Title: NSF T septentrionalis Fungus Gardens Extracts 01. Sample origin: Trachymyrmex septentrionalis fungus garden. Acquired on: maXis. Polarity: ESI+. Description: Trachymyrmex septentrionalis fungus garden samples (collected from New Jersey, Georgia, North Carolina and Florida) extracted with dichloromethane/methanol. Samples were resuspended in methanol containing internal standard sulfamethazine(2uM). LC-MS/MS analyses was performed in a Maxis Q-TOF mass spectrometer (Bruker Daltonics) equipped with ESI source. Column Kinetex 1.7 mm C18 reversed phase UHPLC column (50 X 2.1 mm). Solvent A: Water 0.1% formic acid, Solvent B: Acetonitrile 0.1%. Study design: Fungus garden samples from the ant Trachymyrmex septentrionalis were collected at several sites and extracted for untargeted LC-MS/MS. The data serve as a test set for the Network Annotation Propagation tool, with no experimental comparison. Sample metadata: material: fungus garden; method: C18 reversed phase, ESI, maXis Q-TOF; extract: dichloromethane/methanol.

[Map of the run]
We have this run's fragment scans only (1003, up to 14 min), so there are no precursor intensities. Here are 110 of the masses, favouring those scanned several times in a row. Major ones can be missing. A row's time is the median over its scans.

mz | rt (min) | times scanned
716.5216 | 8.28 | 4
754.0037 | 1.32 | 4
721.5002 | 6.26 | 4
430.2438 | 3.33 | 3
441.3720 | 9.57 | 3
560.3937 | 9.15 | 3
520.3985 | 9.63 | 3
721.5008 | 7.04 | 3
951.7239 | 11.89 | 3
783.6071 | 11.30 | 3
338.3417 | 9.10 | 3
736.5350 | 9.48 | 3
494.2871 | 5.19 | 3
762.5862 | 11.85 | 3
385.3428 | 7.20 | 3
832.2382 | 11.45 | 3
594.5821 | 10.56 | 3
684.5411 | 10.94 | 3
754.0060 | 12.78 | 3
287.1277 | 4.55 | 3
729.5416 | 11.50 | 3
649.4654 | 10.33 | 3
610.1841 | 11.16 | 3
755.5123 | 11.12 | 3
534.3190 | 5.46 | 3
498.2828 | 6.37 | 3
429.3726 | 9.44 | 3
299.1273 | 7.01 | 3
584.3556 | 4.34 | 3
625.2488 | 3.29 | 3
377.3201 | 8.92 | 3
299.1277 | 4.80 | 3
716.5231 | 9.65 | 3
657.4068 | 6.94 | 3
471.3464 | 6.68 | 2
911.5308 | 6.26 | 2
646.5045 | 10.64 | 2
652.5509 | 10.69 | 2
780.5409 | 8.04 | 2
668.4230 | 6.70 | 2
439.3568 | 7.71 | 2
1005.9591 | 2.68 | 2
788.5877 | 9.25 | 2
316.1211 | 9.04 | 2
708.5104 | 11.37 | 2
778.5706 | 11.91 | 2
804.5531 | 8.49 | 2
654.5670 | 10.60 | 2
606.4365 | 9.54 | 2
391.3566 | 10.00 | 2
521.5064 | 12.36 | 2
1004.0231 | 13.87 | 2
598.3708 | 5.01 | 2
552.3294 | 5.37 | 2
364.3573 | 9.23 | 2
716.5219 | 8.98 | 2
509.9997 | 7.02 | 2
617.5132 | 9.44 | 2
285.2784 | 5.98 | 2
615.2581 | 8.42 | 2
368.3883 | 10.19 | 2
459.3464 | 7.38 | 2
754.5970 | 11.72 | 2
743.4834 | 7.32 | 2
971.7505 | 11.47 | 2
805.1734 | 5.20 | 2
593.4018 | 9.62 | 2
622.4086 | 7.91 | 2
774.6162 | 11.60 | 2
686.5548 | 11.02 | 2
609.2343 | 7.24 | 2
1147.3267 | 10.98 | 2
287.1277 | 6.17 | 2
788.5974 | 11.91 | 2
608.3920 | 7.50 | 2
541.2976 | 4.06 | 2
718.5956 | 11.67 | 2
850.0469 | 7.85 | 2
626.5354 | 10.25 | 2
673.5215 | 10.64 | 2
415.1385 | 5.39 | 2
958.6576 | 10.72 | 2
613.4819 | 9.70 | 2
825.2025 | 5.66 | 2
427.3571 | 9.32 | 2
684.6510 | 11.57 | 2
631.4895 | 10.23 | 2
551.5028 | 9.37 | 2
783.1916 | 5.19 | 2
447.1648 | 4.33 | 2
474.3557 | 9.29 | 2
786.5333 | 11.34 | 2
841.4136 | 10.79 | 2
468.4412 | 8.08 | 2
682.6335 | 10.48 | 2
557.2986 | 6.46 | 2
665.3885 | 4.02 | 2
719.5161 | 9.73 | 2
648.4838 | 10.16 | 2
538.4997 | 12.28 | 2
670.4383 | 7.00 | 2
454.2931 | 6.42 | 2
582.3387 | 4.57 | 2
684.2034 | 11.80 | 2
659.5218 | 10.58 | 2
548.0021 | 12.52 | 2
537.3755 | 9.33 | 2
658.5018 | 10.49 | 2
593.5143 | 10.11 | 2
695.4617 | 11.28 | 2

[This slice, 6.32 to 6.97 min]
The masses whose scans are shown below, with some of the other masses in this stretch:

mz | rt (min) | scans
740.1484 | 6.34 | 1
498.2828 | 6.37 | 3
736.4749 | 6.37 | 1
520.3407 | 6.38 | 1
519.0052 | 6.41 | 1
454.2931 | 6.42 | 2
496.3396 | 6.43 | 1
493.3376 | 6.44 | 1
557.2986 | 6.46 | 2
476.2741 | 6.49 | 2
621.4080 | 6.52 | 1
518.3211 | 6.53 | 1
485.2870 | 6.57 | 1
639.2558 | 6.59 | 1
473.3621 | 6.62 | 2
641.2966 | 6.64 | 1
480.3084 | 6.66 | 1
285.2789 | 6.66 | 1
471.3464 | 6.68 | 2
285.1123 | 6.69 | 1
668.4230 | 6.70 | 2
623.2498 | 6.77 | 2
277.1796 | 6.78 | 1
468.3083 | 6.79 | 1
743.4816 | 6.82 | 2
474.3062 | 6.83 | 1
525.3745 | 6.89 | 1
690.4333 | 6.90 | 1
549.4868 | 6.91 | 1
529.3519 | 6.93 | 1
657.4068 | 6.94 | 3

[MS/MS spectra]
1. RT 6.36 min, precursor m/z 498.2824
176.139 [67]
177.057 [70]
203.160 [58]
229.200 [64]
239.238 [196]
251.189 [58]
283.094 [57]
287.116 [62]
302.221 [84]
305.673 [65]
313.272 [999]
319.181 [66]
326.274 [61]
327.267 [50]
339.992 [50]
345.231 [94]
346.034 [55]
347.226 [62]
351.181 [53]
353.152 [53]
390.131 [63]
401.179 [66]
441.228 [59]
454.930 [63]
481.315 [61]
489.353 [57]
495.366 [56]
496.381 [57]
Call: Ion formula probably C22H45NO9P+.

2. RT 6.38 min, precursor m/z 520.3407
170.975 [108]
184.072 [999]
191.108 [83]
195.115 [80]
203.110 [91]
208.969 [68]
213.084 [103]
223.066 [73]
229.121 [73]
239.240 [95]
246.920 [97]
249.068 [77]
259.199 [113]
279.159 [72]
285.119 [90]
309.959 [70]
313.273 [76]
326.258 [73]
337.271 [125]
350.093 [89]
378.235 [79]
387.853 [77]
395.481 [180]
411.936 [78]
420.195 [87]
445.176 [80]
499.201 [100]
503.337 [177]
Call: C26H51NO7P+; most likely C26H50NO7P as [M+H]+. No structure assigned.

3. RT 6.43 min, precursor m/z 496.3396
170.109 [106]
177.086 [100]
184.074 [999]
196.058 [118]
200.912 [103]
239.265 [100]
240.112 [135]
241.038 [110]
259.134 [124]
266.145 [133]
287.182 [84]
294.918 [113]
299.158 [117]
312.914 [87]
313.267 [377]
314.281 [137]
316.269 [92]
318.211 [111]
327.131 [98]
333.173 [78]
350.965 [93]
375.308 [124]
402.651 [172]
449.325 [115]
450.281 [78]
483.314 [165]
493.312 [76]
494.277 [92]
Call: Ion formula C24H51NO7P+; adduct and structure open.

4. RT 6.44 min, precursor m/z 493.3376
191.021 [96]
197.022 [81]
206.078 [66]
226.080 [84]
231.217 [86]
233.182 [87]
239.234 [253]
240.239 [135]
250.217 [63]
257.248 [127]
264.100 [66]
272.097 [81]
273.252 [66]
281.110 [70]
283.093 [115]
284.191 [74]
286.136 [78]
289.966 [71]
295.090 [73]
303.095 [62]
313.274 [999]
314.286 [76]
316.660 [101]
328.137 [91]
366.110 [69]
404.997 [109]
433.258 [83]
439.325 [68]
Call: Tentatively the lipid MGMG 16:0 (C25H48O9, [M+H]+).
Fragment ions:
439.325 C22H47O8+ loss of C3H2O
313.274 C19H37O3+
257.248 C16H33O2+

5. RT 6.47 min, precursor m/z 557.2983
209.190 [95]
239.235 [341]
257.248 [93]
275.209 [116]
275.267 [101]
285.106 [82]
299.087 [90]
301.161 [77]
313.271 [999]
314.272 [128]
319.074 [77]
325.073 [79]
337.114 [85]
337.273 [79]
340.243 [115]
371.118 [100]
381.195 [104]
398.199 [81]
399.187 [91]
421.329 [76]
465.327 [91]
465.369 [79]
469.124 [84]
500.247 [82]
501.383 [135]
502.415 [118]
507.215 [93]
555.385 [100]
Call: Ion formula probably C25H49O11S+. A better scan would help confirm this.

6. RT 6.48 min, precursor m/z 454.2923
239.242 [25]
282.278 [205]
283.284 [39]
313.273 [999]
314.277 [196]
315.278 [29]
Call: Lipid: LPE 16:0 (C21H44NO7P, [M+H]+).
Fragment ions:
313.273 C19H37O3+
282.278 C18H36NO+

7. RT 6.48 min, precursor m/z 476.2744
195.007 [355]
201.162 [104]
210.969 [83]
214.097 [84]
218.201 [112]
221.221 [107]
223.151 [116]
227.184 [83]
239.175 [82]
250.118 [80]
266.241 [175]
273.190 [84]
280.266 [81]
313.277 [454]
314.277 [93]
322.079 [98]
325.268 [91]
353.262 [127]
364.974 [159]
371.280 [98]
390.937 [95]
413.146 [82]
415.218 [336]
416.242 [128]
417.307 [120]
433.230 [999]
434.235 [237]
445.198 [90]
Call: Elutes with scan 6, and the two masses fit one molecule, C21H44NO7P, as [M+H]+ there and [M+Na]+ here. That would make the ion C21H44NNaO7P+.

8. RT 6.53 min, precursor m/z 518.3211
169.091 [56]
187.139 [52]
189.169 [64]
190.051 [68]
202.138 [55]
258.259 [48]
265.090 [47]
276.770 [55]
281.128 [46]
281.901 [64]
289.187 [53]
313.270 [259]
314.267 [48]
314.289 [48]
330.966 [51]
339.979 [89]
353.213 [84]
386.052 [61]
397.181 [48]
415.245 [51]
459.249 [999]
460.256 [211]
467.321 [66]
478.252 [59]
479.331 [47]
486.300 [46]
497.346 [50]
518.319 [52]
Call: Probably LPC 16:0, C24H50NO7P, as [M+Na]+.
Fragment ions:
518.319 precursor
459.249 C21H41NaO7P+ loss of C3H9N

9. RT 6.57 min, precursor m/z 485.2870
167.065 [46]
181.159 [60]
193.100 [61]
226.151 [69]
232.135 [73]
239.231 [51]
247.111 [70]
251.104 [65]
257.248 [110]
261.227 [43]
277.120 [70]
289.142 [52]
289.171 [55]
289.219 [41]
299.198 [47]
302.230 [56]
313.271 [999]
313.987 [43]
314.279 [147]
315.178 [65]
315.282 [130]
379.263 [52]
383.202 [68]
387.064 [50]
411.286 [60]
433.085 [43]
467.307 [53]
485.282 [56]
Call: Ion formula C22H46O9P+; adduct and structure open.

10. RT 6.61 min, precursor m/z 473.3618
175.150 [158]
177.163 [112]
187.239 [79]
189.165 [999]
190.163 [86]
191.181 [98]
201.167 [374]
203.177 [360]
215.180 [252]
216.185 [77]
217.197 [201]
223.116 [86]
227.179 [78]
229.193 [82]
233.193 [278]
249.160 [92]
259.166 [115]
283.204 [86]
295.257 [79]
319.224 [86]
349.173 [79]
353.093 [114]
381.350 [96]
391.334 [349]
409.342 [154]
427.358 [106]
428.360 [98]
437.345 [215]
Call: C30H49O4+; most likely C30H48O4 as [M+H]+. No structure assigned.

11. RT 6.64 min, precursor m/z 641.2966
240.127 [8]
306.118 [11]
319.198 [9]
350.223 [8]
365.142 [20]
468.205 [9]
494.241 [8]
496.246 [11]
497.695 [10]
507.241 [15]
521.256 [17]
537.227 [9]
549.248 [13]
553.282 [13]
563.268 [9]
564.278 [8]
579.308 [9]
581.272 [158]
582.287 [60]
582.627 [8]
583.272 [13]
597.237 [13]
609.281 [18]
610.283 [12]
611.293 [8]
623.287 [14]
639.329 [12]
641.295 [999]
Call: Ion formula probably C36H41N4O7+.

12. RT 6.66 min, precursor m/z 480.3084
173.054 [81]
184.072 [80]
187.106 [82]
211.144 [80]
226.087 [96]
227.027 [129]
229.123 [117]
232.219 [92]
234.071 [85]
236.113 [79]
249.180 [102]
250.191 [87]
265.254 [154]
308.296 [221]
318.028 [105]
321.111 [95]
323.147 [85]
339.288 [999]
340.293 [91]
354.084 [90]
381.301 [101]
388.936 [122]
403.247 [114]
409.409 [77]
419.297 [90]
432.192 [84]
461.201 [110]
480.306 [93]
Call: Ion formula C23H47NO7P+; adduct and structure open. Class: Glycerophospholipids.
Fragment ions:
381.301 C23H41O4+
339.288 C21H39O3+
308.296 C20H38NO+

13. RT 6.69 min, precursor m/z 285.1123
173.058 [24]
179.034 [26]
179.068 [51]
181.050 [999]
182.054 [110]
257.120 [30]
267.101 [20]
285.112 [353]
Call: C17H17O4+; most likely C17H16O4 as [M+H]+. No structure assigned.
Fragment ions:
285.112 precursor
181.050 C9H9O4+

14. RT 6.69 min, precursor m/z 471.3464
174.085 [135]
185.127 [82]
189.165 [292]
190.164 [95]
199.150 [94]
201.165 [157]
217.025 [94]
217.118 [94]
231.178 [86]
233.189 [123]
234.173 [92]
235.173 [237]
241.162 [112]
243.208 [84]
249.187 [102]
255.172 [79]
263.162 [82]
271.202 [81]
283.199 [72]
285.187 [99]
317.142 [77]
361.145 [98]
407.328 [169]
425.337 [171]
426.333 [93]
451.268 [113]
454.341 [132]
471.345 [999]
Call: Ion formula C30H47O4+; adduct and structure open.

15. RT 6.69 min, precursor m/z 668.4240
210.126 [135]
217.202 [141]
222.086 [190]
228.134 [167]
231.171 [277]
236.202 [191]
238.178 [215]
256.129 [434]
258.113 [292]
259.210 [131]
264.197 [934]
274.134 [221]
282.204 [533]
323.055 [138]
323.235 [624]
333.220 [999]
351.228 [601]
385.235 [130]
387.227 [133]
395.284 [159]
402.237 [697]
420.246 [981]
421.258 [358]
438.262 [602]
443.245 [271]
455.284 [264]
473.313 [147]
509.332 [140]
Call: C33H58N5O9+; most likely C33H57N5O9 as [M+H]+. No structure assigned. Class: Peptidomimetics.
Ranked candidates for C33H57N5O9 [M+H]+:
Stephensiolide F, CCCCCCC=CCCCC(=O)NC1C(=O)NC(CO)C(=O)NC(CO)C(=O)NC(C(C)C)C(=O)NC(C(C)CC)C(=O)OC1C 26%
something else 74%
Fragment ions:
509.332 C26H45N4O6+
438.262 C24H38O7+•
421.258 C24H37O6+
402.237 C22H32N3O4+
387.227 C22H31N2O4+
351.228 C19H31N2O4+
333.220 C24H29O+
282.204 C14H26N4O2+•
274.134 C18H16N3+
258.113 C15H16NO3+
256.129 C11H18N3O4+
238.178 C12H22N4O+•
231.171 C11H23N2O3+
228.134 C10H18N3O3+
217.202 C10H25N4O+
210.126 C12H18O3+•

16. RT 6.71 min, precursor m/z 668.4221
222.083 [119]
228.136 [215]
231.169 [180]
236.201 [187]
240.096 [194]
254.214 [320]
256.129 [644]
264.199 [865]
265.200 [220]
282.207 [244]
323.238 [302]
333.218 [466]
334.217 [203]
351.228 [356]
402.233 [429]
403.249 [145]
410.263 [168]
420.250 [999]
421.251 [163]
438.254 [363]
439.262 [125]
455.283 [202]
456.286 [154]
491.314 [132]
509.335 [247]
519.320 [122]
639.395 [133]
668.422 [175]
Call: [M+H]+ of C33H57N5O9; a weak lead is Stephensiolide F, CCCCCCC=CCCCC(=O)NC1C(=O)NC(CO)C(=O)NC(CO)C(=O)NC(C(C)C)C(=O)NC(C(C)CC)C(=O)OC1C or something close to it. Class: Peptidomimetics.
Ranked candidates for C33H57N5O9 [M+H]+:
Stephensiolide F, CCCCCCC=CCCCC(=O)NC1C(=O)NC(CO)C(=O)NC(CO)C(=O)NC(C(C)C)C(=O)NC(C(C)CC)C(=O)OC1C 27%
something else 73%
Fragment ions:
668.422 precursor
639.395 C32H55N4O9+ loss of CH3N
519.320 C32H43N2O4+
456.286 C28H40O5+•
438.254 C17H36N5O8+
403.249 C24H35O5+
402.233 C17H32N5O6+
351.228 C19H31N2O4+
334.217 C23H28NO+
333.218 C19H29N2O3+
282.207 C16H28NO3+
256.129 C11H18N3O4+
236.201 C15H26NO+
222.083 C5H12N5O5+

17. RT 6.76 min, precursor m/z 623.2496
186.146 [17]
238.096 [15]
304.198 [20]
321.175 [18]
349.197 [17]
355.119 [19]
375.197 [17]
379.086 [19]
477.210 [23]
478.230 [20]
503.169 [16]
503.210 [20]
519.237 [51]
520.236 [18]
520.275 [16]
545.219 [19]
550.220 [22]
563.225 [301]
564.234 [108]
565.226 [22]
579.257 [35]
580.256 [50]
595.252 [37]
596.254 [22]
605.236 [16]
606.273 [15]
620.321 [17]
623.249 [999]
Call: Ion formula C35H35N4O7+; adduct and structure open. A better scan would help confirm this.

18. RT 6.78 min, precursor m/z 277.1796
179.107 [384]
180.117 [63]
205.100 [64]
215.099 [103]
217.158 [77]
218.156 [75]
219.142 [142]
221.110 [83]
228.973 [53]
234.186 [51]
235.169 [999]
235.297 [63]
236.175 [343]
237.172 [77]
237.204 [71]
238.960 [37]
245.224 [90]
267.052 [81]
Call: Ion formula probably C17H25O3+. A better scan would help confirm this.
Ranked candidates for C17H24O3 [M+H]+:
4-(2,6-dimethoxy-4-pentylphenyl)but-3-en-2-one, CCCCCc1cc(OC)c(C=CC(C)=O)c(OC)c1 13%
C=C(C)COc1cc(C)c(OC(C)=O)c(C(C)(C)C)c1 3%
something else 84%
Fragment ions:
235.169 C15H23O2+ loss of C2H2O
217.158 C15H21O+ loss of C2H4O2
179.107 C11H15O2+ loss of C6H10O

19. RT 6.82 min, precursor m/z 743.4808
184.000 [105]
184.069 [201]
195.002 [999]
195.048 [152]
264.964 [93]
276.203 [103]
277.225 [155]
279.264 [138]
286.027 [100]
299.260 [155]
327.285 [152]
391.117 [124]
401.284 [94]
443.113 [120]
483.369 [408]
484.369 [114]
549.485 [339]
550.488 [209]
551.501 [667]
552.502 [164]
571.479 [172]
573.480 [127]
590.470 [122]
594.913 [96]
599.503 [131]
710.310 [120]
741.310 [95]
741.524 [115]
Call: Ion formula probably C38H73NaO10P+.
Fragment ions:
599.503 C37H68NaO4+
483.369 C28H51O6+
401.284 C29H37O+
279.264 C17H36NaO+
195.002 C3H9NaO6P+
184.000 C7H4O6+•

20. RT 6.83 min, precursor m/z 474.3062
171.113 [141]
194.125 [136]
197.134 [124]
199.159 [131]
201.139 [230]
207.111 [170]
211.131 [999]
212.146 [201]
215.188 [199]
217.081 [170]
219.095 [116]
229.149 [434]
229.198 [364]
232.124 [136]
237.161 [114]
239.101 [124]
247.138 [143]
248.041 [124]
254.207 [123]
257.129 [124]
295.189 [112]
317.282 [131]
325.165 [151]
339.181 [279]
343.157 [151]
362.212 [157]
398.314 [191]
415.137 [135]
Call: Ion formula C24H44NO8+; adduct and structure open. A better scan would help confirm this. Much of the strong signal is not assigned to this ion.

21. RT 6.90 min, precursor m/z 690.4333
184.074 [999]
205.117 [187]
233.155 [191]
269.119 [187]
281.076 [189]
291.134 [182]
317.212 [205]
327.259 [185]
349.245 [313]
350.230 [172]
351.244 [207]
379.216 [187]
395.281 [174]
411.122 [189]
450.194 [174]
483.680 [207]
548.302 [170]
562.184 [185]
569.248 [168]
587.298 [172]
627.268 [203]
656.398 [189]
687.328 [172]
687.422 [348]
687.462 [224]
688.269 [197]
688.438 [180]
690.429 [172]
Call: Ion formula probably C35H65NO10P+. A better scan would help confirm this.

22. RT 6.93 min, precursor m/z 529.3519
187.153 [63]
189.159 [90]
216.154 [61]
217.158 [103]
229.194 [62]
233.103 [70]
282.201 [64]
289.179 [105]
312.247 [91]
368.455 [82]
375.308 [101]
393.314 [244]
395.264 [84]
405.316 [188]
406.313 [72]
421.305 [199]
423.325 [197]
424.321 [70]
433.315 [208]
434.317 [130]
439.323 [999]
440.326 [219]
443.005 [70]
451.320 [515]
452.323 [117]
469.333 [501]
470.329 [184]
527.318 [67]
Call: Ion formula probably C32H49O6+. A better scan would help confirm this.

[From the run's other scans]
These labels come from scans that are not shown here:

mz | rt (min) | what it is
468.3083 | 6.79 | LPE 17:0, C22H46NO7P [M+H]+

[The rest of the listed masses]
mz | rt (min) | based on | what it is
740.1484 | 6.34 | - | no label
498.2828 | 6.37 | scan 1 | tentatively C22H45NO9P+
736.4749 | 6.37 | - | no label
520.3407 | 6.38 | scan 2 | probably C26H50NO7P [M+H]+
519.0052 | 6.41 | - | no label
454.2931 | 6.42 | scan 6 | LPE 16:0, C21H44NO7P [M+H]+
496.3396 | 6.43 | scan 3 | probably C24H51NO7P+
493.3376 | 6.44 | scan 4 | tentatively MGMG 16:0, C25H48O9 [M+H]+
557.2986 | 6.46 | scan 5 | tentatively C25H49O11S+
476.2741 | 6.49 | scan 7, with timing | probably [M+Na]+ of the molecule that gives 454.2931 (LPE 16:0)
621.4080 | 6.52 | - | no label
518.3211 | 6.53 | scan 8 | likely LPC 16:0, C24H50NO7P [M+Na]+
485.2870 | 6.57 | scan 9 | probably C22H46O9P+
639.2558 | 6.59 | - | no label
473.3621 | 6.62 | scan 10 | probably C30H48O4 [M+H]+
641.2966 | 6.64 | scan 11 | tentatively C36H41N4O7+
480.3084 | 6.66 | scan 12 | C23H47NO7P+
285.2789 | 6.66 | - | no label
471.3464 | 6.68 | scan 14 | probably C30H47O4+
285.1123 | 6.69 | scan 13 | probably C17H16O4 [M+H]+
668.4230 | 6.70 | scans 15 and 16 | tentatively Stephensiolide F or an isomer, C33H57N5O9 [M+H]+
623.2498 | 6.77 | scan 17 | probably C35H35N4O7+
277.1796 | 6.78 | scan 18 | tentatively C17H25O3+
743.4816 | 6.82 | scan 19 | tentatively C38H73NaO10P+
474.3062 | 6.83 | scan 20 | probably C24H44NO8+ (the spectrum may be mixed)
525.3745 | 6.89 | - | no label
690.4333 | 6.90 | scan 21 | tentatively C35H65NO10P+
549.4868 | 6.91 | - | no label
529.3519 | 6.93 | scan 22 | tentatively C32H49O6+
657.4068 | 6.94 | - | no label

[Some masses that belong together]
- At 6.42 min, 2 masses probably come from one molecule, LPE 16:0 (C21H44NO7P): 454.2931 [M+H]+ and 476.2741 [M+Na]+.